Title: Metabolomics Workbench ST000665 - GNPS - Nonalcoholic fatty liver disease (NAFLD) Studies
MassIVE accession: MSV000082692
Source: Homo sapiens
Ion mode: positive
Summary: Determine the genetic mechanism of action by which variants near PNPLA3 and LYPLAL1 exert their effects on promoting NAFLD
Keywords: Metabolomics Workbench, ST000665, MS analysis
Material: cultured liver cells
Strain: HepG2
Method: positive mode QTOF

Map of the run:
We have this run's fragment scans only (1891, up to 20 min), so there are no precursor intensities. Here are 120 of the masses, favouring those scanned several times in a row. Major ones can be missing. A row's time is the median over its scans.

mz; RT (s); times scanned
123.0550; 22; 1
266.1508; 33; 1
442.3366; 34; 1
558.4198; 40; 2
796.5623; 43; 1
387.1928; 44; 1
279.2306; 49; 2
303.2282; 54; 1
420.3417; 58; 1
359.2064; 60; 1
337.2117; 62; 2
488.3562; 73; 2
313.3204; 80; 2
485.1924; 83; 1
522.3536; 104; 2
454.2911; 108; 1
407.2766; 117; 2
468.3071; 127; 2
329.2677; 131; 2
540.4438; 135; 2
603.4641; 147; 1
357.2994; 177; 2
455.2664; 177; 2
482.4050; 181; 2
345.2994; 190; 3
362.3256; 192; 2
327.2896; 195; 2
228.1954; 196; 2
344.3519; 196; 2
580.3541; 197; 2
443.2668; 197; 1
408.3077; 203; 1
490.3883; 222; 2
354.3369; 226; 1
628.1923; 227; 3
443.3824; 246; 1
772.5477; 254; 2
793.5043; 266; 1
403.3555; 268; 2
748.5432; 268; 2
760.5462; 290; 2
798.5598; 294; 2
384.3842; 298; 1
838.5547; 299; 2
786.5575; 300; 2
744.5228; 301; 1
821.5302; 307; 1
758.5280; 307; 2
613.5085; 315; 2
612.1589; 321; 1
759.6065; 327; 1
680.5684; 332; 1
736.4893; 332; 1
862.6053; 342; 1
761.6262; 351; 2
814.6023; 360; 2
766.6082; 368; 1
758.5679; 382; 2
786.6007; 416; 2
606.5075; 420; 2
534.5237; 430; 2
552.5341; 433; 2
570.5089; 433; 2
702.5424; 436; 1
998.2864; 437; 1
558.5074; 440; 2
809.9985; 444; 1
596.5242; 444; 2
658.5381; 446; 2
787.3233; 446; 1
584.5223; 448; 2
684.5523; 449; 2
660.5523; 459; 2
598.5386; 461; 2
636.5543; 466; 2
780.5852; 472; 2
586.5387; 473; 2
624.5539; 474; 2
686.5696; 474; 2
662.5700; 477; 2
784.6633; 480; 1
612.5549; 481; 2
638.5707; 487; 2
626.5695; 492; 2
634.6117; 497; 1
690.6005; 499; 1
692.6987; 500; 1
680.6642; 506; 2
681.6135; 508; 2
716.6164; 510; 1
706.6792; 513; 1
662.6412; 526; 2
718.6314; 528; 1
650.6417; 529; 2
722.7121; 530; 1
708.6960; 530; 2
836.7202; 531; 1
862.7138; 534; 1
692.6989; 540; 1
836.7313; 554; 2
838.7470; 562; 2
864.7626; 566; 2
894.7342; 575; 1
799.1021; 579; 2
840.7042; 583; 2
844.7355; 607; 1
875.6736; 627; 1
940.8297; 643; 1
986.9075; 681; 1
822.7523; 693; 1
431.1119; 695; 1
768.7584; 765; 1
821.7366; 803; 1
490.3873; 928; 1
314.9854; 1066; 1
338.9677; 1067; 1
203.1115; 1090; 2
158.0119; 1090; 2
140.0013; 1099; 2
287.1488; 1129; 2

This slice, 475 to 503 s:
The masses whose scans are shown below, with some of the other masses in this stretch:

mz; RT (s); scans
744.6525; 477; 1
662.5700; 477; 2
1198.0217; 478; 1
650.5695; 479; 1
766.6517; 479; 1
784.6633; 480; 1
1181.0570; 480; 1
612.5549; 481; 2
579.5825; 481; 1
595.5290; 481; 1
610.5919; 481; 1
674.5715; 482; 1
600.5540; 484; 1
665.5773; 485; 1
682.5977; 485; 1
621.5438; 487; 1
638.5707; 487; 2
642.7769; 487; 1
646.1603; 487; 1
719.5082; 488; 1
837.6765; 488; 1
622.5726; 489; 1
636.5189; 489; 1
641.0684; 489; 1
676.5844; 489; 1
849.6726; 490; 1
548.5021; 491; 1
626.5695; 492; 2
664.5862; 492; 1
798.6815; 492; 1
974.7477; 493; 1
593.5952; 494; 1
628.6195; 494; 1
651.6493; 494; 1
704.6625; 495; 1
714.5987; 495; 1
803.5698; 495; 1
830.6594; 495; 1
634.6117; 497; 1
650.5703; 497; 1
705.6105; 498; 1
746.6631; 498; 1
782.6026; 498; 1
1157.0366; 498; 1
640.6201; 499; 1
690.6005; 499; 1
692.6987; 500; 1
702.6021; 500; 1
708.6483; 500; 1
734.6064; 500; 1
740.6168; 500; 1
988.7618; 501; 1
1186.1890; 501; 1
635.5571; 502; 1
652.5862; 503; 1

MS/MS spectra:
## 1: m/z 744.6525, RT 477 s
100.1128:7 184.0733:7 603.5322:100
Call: Fragments with one fitting formula: 100.1128 C6H14N+. Candidate ion formulas, none certain: C47H86NO5+ 0.19.

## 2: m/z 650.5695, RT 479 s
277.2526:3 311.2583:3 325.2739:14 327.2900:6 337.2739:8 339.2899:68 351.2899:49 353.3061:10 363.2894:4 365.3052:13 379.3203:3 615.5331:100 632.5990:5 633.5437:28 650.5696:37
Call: diacylglycerol; DG 18:1_19:2; C40H72O5; [M+NH4]+.
Peak assignments: 650.5696 = C40H76NO5+ (precursor); 633.5437 = C40H73O5+ loss of NH3; 615.5331 = C40H71O4+ loss of H2O + NH3; 365.3052 = C23H41O3+; 363.2894 = C23H39O3+; 353.3061 = C22H41O3+; 351.2899 = C22H39O3+; 339.2899 = C21H39O3+; 337.2739 = C21H37O3+; 327.2900 = C20H39O3+; 325.2739 = C20H37O3+

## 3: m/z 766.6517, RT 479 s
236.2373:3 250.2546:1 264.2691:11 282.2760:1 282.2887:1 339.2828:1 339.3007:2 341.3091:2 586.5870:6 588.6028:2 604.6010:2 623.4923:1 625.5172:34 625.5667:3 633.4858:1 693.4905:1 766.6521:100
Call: Best ion formula, uncertain: C46H88NO7+. Another ion of the same compound would help confirm this.

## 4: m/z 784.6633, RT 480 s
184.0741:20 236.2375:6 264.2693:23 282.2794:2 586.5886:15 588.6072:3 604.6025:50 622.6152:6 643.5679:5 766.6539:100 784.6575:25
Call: C46H90NO8+; most likely C46H89NO8 as [M+H]+. No structure assigned. Likely class: Sphingolipids.
Peak assignments: 784.6575 = C46H90NO8+ (precursor); 766.6539 = C46H88NO7+ loss of H2O; 622.6152 = C40H80NO3+ loss of C6H10O5; 604.6025 = C40H78NO2+ loss of C6H12O6; 264.2693 = C18H34N+; 236.2375 = C16H30N+

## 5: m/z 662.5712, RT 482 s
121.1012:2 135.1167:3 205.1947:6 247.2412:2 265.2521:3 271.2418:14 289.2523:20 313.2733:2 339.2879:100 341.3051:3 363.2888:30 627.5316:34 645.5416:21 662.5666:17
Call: Level 3: DG 18:1_20:3 | C41H72O5 | [M+NH4]+. Double-bond positions are not determined.
Peak assignments: 662.5666 = C41H76NO5+ (precursor); 627.5316 = C41H71O4+ loss of H2O + NH3; 363.2888 = C23H39O3+; 339.2879 = C21H39O3+; 289.2523 = C20H33O+; 271.2418 = C20H31+; 205.1947 = C15H25+

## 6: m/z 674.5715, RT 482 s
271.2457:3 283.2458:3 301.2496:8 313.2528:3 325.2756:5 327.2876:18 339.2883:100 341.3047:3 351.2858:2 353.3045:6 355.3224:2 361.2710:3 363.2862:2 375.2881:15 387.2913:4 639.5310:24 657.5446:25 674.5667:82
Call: C40H77NNaO5+ fits the precursor's mass; [M+Na]+ of C40H77NO5. Structure not assigned.
Peak assignments: 674.5667 = C40H77NNaO5+ (precursor); 657.5446 = C40H74NaO5+ loss of NH3; 375.2881 = C22H40NaO3+; 325.2756 = C20H37O3+; 301.2496 = C19H34NaO+

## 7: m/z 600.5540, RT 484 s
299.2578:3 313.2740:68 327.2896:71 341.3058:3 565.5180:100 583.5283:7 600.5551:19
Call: Level 3: DG 16:0_17:0 | C36H70O5 | [M+NH4]+. Branching and the place of the chain on the backbone are not determined.
Peak assignments: 600.5551 = C36H74NO5+ (precursor); 583.5283 = C36H71O5+ loss of NH3; 565.5180 = C36H69O4+ loss of H2O + NH3; 327.2896 = C20H39O3+; 313.2740 = C19H37O3+

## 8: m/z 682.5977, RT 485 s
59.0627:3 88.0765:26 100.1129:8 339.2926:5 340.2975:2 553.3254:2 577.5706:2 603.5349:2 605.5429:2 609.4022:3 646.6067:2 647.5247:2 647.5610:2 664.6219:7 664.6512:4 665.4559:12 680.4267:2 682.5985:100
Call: Fragments with one fitting formula: 100.1129 C6H14N+, 88.0765 C4H10NO+.

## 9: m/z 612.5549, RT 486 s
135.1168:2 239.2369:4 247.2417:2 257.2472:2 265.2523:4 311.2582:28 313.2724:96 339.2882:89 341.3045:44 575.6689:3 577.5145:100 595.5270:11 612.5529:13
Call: diacylglycerol; DG 34:1; C37H70O5; [M+NH4]+.
Peak assignments: 612.5529 = C37H74NO5+ (precursor); 595.5270 = C37H71O5+ loss of NH3; 341.3045 = C21H41O3+; 339.2882 = C21H39O3+; 313.2724 = C19H37O3+; 311.2582 = C19H35O3+; 265.2523 = C18H33O+

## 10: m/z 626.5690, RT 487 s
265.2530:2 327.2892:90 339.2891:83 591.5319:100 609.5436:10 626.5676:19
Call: Level 3: DG 17:0_18:1 | C38H72O5 | [M+NH4]+. Chain lengths come from the fragments; sn-positions and double-bond positions are open.
Peak assignments: 626.5676 = C38H76NO5+ (precursor); 609.5436 = C38H73O5+ loss of NH3; 591.5319 = C38H71O4+ loss of H2O + NH3; 339.2891 = C21H39O3+; 327.2892 = C20H39O3+

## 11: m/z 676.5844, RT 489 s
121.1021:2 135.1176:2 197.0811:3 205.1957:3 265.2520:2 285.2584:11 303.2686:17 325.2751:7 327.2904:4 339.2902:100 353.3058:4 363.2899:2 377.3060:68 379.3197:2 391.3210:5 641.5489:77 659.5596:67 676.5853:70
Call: Level 3: DG 18:1_21:3 | C42H74O5 | [M+NH4]+. Chain lengths come from the fragments; sn-positions and double-bond positions are open.
Peak assignments: 676.5853 = C42H78NO5+ (precursor); 659.5596 = C42H75O5+ loss of NH3; 641.5489 = C42H73O4+ loss of H2O + NH3; 391.3210 = C25H43O3+; 377.3060 = C24H41O3+; 339.2902 = C21H39O3+; 325.2751 = C20H37O3+; 303.2686 = C21H35O+; 285.2584 = C21H33+

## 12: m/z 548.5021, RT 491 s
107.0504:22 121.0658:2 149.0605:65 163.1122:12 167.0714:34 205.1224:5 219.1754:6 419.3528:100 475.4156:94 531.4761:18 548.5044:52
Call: The ion is C35H66NO3+. Likely class: Fatty Acyls.
Peak assignments: 548.5044 = C35H66NO3+ (precursor); 531.4761 = C35H63O3+ loss of NH3; 475.4156 = C31H55O3+ loss of C4H11N; 419.3528 = C27H47O3+ loss of C8H19N; 219.1754 = C15H23O+; 205.1224 = C13H17O2+; 167.0714 = C9H11O3+; 163.1122 = C11H15O+; 149.0605 = C9H9O2+

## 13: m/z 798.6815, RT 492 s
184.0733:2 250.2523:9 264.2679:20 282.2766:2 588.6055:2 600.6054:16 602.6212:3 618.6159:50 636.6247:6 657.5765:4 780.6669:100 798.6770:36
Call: The ion is C47H92NO8+.

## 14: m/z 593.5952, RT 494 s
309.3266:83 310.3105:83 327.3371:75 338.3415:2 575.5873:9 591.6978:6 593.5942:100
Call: The ion is C38H77N2O2+. Likely class: Fatty Acyls.
Peak assignments: 593.5942 = C38H77N2O2+ (precursor); 575.5873 = C38H75N2O+ loss of H2O; 327.3371 = C20H43N2O+; 310.3105 = C20H40NO+; 309.3266 = C20H41N2+

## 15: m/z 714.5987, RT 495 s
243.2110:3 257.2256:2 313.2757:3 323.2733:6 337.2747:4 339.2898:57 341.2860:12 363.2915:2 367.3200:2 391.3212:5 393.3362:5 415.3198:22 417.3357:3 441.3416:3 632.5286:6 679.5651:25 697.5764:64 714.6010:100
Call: diacylglycerol; DG 18:1_24:5; C45H76O5; [M+NH4]+. Chain lengths come from the fragments; sn-positions and double-bond positions are open.
Peak assignments: 714.6010 = C45H80NO5+ (precursor); 697.5764 = C45H77O5+ loss of NH3; 679.5651 = C45H75O4+ loss of H2O + NH3; 632.5286 = C39H70NO5+ loss of C6H10; 417.3357 = C27H45O3+; 415.3198 = C27H43O3+; 393.3362 = C25H45O3+; 391.3212 = C25H43O3+; 341.2860 = C24H37O+; 339.2898 = C21H39O3+; 337.2747 = C21H37O3+; 323.2733 = C24H35+; 313.2757 = C19H37O3+; 243.2110 = C18H27+

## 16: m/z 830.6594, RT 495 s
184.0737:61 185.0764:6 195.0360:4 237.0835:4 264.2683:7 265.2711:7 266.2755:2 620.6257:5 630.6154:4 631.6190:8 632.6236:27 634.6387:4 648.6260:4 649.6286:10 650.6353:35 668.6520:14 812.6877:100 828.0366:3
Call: Lipid: PC 39:1 (C47H92NO8P, [M+H]+). Sum composition; the individual chains are not resolved.
Peak assignments: 668.6520 = C42H86NO4+ loss of C5H7O4P; 649.6286 = C46H81O+; 648.6260 = C42H82NO3+ loss of C5H11O5P; 264.2683 = C18H34N+; 184.0737 = C5H15NO4P+

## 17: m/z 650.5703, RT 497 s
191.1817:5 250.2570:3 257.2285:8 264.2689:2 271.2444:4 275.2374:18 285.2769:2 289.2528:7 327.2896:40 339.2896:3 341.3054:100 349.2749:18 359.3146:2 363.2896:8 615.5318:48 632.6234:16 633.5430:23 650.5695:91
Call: [M+NH4]+ of DG 37:3, C40H72O5 (rule-based lipid annotation).
Peak assignments: 650.5695 = C40H76NO5+ (precursor); 633.5430 = C40H73O5+ loss of NH3; 615.5318 = C40H71O4+ loss of H2O + NH3; 363.2896 = C23H39O3+; 349.2749 = C22H37O3+; 341.3054 = C21H41O3+; 327.2896 = C20H39O3+; 289.2528 = C20H33O+; 275.2374 = C19H31O+

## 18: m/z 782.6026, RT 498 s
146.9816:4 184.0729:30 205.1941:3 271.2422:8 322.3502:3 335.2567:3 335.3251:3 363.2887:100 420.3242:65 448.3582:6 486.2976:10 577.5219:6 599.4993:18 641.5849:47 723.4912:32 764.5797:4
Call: The ion is C45H85NO7P+. Likely class: Glycerophospholipids.
Peak assignments: 641.5849 = C43H77O3+ loss of C2H8NO4P; 577.5219 = C37H69O4+; 486.2976 = C25H45NO6P+; 448.3582 = C24H51NO4P+; 363.2887 = C23H39O3+; 271.2422 = C20H31+; 184.0729 = C5H15NO4P+

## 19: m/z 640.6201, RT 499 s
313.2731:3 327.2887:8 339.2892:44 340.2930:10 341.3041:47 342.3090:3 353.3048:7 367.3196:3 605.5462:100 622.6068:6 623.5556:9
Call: The ion is C40H82NO4+.

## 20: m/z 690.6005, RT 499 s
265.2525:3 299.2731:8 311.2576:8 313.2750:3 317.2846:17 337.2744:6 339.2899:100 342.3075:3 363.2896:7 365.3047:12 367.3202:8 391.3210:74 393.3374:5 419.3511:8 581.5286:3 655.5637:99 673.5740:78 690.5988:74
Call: DG 18:1_22:3, C43H76O5, [M+NH4]+; diacylglycerol by its class-specific fragments.
Peak assignments: 690.5988 = C43H80NO5+ (precursor); 673.5740 = C43H77O5+ loss of NH3; 655.5637 = C43H75O4+ loss of H2O + NH3; 419.3511 = C27H47O3+; 393.3374 = C25H45O3+; 391.3210 = C25H43O3+; 367.3202 = C23H43O3+; 365.3047 = C23H41O3+; 363.2896 = C23H39O3+; 339.2899 = C21H39O3+; 337.2744 = C21H37O3+; 317.2846 = C22H37O+; 311.2576 = C19H35O3+; 299.2731 = C22H35+

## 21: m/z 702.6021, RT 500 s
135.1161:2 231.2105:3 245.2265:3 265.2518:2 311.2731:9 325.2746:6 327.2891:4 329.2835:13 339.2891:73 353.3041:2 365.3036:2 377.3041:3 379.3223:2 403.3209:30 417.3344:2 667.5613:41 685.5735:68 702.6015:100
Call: diacylglycerol; DG 18:1_23:4; C44H76O5; [M+NH4]+. Chain lengths come from the fragments; sn-positions and double-bond positions are open.
Peak assignments: 702.6015 = C44H80NO5+ (precursor); 685.5735 = C44H77O5+ loss of NH3; 403.3209 = C26H43O3+; 339.2891 = C21H39O3+; 329.2835 = C23H37O+; 327.2891 = C20H39O3+; 325.2746 = C20H37O3+; 311.2731 = C23H35+; 245.2265 = C18H29+; 231.2105 = C17H27+

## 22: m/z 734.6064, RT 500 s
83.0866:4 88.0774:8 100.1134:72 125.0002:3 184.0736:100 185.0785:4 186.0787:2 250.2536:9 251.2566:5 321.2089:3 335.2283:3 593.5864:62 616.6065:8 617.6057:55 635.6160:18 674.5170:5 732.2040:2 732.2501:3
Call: Best ion formula, uncertain: C41H85NO7P+. Likely class: Glycerophospholipids.
Peak assignments: 593.5864 = C39H77O3+ loss of C2H8NO4P; 250.2536 = C17H32N+; 184.0736 = C5H15NO4P+; 83.0866 = C6H11+

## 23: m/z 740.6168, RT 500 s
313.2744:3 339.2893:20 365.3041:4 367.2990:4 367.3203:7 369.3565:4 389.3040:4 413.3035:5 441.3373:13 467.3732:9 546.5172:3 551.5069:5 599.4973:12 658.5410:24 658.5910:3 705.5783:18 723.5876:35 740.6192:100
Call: The ion is C47H82NO5+. Likely class: Glycerolipids.
Peak assignments: 740.6192 = C47H82NO5+ (precursor); 705.5783 = C47H77O4+ loss of H2O + NH3; 658.5910 = C46H76NO+; 658.5410 = C41H72NO5+ loss of C6H10; 467.3732 = C28H51O5+; 441.3373 = C29H45O3+; 413.3035 = C27H41O3+; 389.3040 = C25H41O3+; 367.3203 = C23H43O3+; 367.2990 = C26H39O+; 365.3041 = C23H41O3+; 339.2893 = C21H39O3+; 313.2744 = C19H37O3+

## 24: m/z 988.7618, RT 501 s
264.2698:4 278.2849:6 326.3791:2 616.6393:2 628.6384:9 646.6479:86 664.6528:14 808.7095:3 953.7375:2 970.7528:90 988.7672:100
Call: [M+H]+ of Hex2Cer 43:1;O2, C55H105NO13.
Peak assignments: 988.7672 = C55H106NO13+ (precursor); 970.7528 = C55H104NO12+ loss of H2O; 646.6479 = C43H84NO2+; 628.6384 = C43H82NO+; 278.2849 = C19H36N+; 264.2698 = C18H34N+

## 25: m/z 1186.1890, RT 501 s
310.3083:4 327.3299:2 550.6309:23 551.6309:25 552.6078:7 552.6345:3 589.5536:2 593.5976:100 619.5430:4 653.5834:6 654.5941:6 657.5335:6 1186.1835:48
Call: The ion is C76H153N4O4+. Another ion of the same compound would help confirm this. Much of the strong signal is not assigned to this ion.

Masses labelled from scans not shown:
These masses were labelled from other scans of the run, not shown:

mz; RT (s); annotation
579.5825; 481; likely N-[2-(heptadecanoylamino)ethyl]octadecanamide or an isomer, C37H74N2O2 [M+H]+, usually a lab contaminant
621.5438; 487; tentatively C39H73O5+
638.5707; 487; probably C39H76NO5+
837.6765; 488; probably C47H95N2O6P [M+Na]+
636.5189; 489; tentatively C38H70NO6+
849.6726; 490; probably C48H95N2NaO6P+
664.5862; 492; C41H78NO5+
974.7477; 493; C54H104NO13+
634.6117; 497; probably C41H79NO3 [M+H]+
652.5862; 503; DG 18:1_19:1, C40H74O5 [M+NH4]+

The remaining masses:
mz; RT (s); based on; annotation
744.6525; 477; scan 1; unknown
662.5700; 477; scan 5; DG 18:1_20:3, C41H72O5 [M+NH4]+
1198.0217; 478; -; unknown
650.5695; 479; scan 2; DG 18:1_19:2, C40H72O5 [M+NH4]+
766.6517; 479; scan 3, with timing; probably [M+H-H2O]+ of the molecule that gives 784.6633 (C46H89NO8)
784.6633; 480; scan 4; probably C46H89NO8 [M+H]+
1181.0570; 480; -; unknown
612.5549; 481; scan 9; DG 34:1, C37H70O5 [M+NH4]+
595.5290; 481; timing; probably [M+H]+ of the molecule that gives 612.5549 (DG 34:1)
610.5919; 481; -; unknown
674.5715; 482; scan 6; probably C40H77NO5 [M+Na]+
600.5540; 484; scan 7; DG 16:0_17:0, C36H70O5 [M+NH4]+
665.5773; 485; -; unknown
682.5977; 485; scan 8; unknown
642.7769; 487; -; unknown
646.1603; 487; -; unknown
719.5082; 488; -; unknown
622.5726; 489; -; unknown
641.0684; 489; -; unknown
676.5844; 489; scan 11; DG 18:1_21:3, C42H74O5 [M+NH4]+
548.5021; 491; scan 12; C35H66NO3+
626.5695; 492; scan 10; DG 17:0_18:1, C38H72O5 [M+NH4]+
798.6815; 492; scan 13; probably C47H92NO8+
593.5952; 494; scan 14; C38H77N2O2+
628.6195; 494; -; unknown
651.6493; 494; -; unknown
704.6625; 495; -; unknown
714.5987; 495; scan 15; DG 18:1_24:5, C45H76O5 [M+NH4]+
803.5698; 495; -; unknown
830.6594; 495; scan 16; PC 39:1, C47H92NO8P [M+H]+
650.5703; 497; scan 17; DG 37:3, C40H72O5 [M+NH4]+
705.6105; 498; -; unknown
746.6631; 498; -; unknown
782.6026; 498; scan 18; C45H85NO7P+
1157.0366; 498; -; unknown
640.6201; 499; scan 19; probably C40H82NO4+
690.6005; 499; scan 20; DG 18:1_22:3, C43H76O5 [M+NH4]+
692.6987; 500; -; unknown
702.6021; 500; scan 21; DG 18:1_23:4, C44H76O5 [M+NH4]+
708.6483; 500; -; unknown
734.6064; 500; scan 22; tentatively C41H85NO7P+
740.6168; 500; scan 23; C47H82NO5+
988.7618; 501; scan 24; Hex2Cer 43:1;O2, C55H105NO13 [M+H]+
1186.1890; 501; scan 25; probably C76H153N4O4+ (the spectrum may be mixed)
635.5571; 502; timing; probably [M+H]+ of the molecule that gives 652.5862 (DG 18:1_19:1)

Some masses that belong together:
- At 480 s, 2 masses probably come from one molecule, C46H89NO8: 784.6633 [M+H]+ and 766.6517 [M+H-H2O]+.
- At 481 s, 2 masses probably come from one molecule, DG 34:1 (C37H70O5): 612.5549 [M+NH4]+ and 595.5290 [M+H]+.
- At 503 s, 2 masses probably come from one molecule, DG 18:1_19:1 (C40H74O5): 652.5862 [M+NH4]+ and 635.5571 [M+H]+.